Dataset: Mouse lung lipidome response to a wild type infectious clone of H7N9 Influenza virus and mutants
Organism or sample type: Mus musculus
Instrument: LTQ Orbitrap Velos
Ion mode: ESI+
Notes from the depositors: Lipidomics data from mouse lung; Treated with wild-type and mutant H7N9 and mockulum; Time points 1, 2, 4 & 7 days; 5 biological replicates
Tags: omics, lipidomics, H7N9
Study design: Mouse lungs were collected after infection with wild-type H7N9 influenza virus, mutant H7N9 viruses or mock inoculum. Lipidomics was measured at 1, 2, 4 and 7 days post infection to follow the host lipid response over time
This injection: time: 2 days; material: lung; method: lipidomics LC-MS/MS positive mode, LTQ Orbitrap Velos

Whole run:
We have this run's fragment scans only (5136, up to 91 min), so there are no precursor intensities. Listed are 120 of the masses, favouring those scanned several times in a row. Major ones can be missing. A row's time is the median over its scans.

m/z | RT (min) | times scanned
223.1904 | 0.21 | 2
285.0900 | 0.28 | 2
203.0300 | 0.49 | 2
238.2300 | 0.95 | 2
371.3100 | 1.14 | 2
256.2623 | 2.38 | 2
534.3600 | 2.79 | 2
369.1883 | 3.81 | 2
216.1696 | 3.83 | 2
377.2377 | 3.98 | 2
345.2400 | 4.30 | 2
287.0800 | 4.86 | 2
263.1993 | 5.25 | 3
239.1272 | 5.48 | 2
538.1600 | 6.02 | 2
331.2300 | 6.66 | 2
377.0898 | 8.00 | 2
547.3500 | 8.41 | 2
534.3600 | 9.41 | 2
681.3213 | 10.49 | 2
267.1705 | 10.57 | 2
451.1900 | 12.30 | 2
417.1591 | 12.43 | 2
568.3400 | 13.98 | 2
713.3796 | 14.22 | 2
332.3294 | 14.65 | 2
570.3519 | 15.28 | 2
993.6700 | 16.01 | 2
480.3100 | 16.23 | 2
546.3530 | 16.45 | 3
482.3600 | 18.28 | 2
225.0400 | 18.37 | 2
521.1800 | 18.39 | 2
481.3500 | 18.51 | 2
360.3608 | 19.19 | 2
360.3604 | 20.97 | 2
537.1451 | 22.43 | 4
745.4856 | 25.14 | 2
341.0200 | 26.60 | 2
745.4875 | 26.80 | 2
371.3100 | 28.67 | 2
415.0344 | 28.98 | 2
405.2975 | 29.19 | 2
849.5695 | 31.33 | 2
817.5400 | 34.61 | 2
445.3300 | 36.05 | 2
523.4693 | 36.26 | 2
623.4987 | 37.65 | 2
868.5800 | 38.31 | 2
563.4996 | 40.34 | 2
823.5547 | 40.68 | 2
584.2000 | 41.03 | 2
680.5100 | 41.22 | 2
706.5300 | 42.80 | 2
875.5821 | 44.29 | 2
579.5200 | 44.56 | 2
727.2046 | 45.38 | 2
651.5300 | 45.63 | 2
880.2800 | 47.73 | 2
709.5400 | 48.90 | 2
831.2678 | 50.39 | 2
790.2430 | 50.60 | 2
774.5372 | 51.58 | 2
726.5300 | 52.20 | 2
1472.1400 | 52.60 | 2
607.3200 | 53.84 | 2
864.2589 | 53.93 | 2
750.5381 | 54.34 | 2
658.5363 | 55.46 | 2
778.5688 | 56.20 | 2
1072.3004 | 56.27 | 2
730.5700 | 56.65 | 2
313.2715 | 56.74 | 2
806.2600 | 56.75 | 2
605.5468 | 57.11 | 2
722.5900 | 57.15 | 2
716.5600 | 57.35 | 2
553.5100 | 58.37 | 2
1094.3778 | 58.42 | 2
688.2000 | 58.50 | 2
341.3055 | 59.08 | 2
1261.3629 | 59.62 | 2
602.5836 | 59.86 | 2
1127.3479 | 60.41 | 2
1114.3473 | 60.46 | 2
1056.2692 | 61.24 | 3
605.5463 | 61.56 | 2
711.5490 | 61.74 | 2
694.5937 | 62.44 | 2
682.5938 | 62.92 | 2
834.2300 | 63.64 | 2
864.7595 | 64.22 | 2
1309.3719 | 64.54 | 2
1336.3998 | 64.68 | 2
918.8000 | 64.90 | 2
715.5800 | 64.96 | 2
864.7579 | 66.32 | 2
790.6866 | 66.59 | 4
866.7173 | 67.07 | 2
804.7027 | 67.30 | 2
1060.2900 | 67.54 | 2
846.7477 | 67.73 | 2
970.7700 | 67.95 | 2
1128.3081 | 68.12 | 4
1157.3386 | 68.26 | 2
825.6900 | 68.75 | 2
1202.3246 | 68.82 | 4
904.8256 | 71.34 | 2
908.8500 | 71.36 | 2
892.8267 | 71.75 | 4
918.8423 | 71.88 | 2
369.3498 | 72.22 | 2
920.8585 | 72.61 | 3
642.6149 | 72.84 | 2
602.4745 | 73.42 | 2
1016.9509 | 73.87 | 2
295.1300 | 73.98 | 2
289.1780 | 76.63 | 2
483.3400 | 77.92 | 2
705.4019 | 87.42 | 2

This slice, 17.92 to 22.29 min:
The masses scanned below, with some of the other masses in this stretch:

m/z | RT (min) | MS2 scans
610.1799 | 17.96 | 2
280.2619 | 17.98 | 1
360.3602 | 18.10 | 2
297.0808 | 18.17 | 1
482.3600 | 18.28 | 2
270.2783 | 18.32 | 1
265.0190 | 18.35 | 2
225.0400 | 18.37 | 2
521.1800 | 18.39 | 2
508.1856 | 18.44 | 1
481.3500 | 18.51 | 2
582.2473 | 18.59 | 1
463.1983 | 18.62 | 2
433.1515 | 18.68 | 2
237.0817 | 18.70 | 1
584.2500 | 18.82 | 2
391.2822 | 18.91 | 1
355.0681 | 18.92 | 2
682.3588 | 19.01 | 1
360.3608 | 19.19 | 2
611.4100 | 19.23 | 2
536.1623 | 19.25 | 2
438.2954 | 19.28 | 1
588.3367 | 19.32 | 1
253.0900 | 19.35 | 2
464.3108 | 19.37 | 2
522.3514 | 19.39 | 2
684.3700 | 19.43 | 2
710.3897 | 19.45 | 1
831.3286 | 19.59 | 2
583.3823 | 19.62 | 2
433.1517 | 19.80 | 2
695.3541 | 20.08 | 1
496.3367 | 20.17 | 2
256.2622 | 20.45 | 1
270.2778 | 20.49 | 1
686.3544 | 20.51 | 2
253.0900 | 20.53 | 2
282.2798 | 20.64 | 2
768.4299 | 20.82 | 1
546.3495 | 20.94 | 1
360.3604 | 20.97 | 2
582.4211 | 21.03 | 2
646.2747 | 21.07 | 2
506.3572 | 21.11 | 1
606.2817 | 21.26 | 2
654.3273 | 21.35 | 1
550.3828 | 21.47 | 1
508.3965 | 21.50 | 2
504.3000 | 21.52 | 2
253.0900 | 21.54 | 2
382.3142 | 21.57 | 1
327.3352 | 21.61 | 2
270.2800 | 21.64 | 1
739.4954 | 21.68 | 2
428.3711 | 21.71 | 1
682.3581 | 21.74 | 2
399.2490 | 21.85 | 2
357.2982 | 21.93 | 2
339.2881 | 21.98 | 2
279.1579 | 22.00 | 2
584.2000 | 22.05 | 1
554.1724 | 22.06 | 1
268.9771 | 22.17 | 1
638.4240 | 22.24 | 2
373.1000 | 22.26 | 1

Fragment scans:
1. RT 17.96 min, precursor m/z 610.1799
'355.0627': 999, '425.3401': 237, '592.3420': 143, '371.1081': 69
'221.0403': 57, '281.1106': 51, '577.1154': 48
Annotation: Likely siloxane background ion. A better scan would help confirm this.

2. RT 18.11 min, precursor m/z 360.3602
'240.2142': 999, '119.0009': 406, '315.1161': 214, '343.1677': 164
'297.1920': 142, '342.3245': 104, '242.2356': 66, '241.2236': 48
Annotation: Best ion formula, uncertain: C25H46N+. Some main peaks are unassigned, so the spectrum may be mixed.

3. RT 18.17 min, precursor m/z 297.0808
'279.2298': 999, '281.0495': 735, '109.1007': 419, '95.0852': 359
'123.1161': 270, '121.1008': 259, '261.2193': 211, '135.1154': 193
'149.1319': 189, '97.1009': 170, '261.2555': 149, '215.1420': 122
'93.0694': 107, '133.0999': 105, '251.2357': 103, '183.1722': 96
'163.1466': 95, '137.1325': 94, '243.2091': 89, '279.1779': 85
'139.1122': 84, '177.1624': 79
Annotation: Low-mass fragments fit 97.1009 C7H13+, 95.0852 C7H11+, 93.0694 C7H9+.

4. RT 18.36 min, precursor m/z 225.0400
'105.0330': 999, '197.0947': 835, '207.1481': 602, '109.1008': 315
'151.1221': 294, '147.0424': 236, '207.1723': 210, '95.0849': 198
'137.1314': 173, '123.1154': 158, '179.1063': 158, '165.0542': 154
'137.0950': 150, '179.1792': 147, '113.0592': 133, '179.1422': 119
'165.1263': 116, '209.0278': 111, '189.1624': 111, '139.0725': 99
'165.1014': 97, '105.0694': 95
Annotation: Low-mass fragments fit 105.0694 C8H9+.

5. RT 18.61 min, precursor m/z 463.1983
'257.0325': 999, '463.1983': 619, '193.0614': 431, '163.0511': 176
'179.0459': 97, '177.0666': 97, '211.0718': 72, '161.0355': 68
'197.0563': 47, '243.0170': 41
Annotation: Ranked ion formulas (unconfirmed): C21H37O7P2+, score 0.16.

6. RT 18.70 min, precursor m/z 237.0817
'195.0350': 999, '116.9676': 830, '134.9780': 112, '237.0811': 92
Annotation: Likely inorganic or metal-containing ion.

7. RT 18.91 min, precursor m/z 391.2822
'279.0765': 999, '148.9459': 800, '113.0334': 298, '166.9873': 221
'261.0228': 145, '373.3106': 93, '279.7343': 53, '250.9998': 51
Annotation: Best ion formula, uncertain: C24H39O4+. A better scan would help confirm this. Some main peaks are unassigned, so the spectrum may be mixed.

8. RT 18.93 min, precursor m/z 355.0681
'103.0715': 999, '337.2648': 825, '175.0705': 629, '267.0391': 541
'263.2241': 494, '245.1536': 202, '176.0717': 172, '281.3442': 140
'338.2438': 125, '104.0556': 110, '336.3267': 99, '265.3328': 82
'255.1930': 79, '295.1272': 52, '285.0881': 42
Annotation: Likely siloxane background ion. A better scan would help confirm this.

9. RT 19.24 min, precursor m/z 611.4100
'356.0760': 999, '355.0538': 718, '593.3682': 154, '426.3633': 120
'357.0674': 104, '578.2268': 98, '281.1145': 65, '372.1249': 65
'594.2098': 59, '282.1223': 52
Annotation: Likely siloxane background ion. A better scan would help confirm this.

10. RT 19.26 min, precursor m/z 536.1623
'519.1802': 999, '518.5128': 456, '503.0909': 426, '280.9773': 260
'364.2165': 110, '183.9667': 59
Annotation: Likely siloxane background ion. A better scan would help confirm this.

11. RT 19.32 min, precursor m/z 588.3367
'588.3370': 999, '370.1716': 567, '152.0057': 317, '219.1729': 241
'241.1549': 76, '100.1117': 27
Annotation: Tentatively CC(C)(C)c1cc(Cn2c(=O)[nH]c(=O)n(Cc3cc(C(C)(C)C)c(O)c(C(C)(C)C)c3)c2=O)cc(C(C)(C)C)c1O (C33H47N3O5, [M+Na]+).
Annotated peaks: 100.1117 = C6H14N+ | 152.0057 = C3H3N3NaO3+ | 219.1729 = C15H23O+ | 241.1549 = C15H22NaO+ | 370.1716 = C18H25N3NaO4+ | 588.3370 = precursor
Structure candidates for C33H47N3O5 [M+Na]+, most likely first: CC(C)(C)c1cc(Cn2c(=O)[nH]c(=O)n(Cc3cc(C(C)(C)C)c(O)c(C(C)(C)C)c3)c2=O)cc(C(C)(C)C)c1O 0.64 | none of these 0.36

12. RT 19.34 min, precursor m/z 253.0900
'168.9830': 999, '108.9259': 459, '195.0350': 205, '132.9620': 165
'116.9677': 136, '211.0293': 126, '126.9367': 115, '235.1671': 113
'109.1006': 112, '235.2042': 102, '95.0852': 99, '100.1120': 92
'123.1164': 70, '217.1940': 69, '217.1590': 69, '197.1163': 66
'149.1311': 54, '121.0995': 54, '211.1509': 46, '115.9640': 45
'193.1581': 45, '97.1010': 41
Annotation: Low-mass fragments fit 123.1164 C9H15+, 109.1006 C8H13+, 95.0852 C7H11+.

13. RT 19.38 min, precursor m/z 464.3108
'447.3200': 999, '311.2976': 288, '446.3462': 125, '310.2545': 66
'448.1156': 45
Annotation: Ion formula C23H47NO6P+; adduct and structure open. A better scan would help confirm this. Some main peaks are unassigned, so the spectrum may be mixed.

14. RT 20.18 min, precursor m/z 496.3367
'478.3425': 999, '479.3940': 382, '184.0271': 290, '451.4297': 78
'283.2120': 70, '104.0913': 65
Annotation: Best ion formula, uncertain: C24H51NO7P+. Some main peaks are unassigned, so the spectrum may be mixed.

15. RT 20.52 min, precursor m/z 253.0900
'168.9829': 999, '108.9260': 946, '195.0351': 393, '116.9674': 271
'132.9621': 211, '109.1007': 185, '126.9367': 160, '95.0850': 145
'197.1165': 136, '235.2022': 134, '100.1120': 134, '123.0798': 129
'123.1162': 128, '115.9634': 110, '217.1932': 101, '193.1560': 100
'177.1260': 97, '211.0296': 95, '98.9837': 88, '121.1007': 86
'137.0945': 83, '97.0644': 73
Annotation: Low-mass fragments fit 123.1162 C9H15+, 123.0798 C8H11O+, 121.1007 C9H13+, 109.1007 C8H13+, 97.0644 C6H9O+, 95.0850 C7H11+.

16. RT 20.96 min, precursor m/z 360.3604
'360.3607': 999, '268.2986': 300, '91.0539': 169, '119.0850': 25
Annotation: Tentatively Cetalkonium, CCCCCCCCCCCCCCCC[N+](C)(C)Cc1ccccc1 or a related isomer (C25H46N, [M]+). Class: Benzene and substituted derivatives.
Annotated peaks: 91.0539 = C7H7+ | 119.0850 = C9H11+ | 268.2986 = C18H38N+ | 360.3607 = precursor

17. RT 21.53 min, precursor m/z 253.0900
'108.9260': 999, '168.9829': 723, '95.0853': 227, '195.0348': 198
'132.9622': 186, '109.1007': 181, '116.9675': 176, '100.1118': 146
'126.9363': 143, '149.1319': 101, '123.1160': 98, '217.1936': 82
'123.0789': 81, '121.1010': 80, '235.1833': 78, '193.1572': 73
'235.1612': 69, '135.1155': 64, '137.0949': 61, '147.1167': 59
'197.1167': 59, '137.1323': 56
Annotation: Low-mass fragments fit 149.1319 C11H17+, 147.1167 C11H15+, 123.1160 C9H15+, 121.1010 C9H13+, 109.1007 C8H13+, 95.0853 C7H11+.

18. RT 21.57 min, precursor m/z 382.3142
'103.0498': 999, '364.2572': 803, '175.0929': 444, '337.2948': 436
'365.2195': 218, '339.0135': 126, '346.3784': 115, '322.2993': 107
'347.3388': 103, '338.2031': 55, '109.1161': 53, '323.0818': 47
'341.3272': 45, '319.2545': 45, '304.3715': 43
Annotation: Mass differences fit CH3NO to 337.2948. Low-mass fragments fit 103.0498 C3H7N2O2+.

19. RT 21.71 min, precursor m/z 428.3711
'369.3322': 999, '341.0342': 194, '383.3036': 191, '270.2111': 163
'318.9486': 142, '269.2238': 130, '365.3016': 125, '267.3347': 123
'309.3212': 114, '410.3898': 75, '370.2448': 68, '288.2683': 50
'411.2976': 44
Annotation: Best ion formula, uncertain: C25H50NO4+. Some main peaks are unassigned, so the spectrum may be mixed.

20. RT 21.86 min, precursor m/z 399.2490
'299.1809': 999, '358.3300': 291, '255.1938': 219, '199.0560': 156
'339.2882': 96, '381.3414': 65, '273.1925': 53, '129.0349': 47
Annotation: Ion formula C18H40O7P+; adduct and structure open. A better scan would help confirm this. Some main peaks are unassigned, so the spectrum may be mixed.

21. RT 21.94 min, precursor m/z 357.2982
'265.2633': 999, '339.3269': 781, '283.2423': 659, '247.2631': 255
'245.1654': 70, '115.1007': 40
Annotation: Ion formula C21H41O4+; adduct and structure open. A better scan would help confirm this. Some main peaks are unassigned, so the spectrum may be mixed.

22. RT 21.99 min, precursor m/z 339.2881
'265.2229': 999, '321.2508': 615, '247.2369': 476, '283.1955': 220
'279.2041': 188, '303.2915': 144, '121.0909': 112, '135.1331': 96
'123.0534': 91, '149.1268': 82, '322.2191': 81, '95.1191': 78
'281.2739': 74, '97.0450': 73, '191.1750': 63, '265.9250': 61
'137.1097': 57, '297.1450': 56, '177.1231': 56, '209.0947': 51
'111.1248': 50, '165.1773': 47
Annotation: Ion formula C21H39O3+; adduct and structure open. A better scan would help confirm this. Some main peaks are unassigned, so the spectrum may be mixed.

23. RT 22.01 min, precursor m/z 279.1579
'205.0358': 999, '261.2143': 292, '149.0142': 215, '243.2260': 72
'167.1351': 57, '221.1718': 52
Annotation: Ion formula C16H23O4+; adduct and structure open. A better scan would help confirm this. Some main peaks are unassigned, so the spectrum may be mixed.

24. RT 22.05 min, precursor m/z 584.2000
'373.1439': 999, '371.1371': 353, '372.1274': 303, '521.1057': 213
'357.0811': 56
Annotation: Ranked ion formulas (unconfirmed): C27H35N3NaO8S+, score 0.25.

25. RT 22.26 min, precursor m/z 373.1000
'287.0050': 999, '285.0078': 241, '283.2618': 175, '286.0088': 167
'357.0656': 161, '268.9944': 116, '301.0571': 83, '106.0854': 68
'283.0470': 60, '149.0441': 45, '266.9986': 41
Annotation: Low-mass fragments fit 106.0854 C4H12NO2+. Ranked ion formulas (unconfirmed): C18H17N2O7+, score 0.19.

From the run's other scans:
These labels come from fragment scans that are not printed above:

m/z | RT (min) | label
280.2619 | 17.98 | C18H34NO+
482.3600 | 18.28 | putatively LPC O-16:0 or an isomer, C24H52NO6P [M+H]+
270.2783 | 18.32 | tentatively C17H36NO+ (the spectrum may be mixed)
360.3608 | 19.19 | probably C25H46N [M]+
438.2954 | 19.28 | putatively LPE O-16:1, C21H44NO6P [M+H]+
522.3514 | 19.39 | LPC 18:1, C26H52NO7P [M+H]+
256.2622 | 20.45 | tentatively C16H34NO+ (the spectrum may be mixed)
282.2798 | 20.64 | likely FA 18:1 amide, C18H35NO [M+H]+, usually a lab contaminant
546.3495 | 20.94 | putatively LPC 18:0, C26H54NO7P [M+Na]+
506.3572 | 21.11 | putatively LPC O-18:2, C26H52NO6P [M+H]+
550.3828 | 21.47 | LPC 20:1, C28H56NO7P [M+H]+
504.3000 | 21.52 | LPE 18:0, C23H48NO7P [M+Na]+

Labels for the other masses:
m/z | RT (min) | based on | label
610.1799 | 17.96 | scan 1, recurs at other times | probably a siloxane background ion (perhaps background, or a peak's tail)
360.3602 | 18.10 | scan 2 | tentatively C25H46N+ (the spectrum may be mixed)
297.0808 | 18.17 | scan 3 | unknown
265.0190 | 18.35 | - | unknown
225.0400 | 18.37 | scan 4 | unknown
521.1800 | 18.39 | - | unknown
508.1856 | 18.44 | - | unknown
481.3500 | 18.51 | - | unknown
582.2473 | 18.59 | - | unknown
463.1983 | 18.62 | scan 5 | unknown
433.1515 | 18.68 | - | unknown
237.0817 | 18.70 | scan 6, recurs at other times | probably an inorganic or metal-containing ion (perhaps background, or a peak's tail)
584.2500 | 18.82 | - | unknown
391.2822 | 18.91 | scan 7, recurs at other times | tentatively C24H39O4+ (the spectrum may be mixed) (perhaps background, or a peak's tail)
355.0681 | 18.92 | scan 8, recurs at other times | probably a siloxane background ion (perhaps background, or a peak's tail)
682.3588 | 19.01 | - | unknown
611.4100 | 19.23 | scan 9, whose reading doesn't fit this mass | unknown
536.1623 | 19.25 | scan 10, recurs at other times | probably a siloxane background ion (perhaps background, or a peak's tail)
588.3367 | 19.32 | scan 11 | tentatively CC(C)(C)c1cc(Cn2c(=O)[nH]c(=O)n(Cc3cc(C(C)(C)C)c(O)c(C(C)(C)C)c3)c2=O)cc(C(C)(C)C)c1O, C33H47N3O5 [M+Na]+, usually a lab contaminant
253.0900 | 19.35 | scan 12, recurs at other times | unknown (perhaps background, or a peak's tail)
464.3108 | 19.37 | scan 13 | probably C23H47NO6P+ (the spectrum may be mixed)
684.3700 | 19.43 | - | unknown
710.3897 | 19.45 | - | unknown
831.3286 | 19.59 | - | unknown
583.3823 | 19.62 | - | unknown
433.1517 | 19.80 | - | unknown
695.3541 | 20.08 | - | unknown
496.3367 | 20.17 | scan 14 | tentatively C24H51NO7P+ (the spectrum may be mixed)
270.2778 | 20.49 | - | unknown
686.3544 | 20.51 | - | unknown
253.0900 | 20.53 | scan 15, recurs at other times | unknown (perhaps background, or a peak's tail)
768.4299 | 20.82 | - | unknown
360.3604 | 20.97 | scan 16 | tentatively Cetalkonium or an isomer, C25H46N [M]+, usually a lab contaminant
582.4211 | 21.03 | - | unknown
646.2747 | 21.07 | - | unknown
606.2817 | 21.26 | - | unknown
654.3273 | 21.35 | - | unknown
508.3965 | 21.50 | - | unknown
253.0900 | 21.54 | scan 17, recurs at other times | unknown (perhaps background, or a peak's tail)
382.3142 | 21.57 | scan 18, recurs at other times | unknown (perhaps background, or a peak's tail)
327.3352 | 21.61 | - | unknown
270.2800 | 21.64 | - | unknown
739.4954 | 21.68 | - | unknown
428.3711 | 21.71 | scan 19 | tentatively C25H50NO4+ (the spectrum may be mixed)
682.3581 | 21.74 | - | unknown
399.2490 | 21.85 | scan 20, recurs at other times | probably C18H40O7P+ (the spectrum may be mixed) (perhaps background, or a peak's tail)
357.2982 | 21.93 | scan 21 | probably C21H41O4+ (the spectrum may be mixed)
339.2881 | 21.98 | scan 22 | probably C21H39O3+ (the spectrum may be mixed)
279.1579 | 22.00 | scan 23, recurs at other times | probably C16H23O4+ (the spectrum may be mixed) (perhaps background, or a peak's tail)
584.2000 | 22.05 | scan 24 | unknown
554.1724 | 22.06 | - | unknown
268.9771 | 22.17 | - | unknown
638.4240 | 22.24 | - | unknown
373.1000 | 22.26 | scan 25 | unknown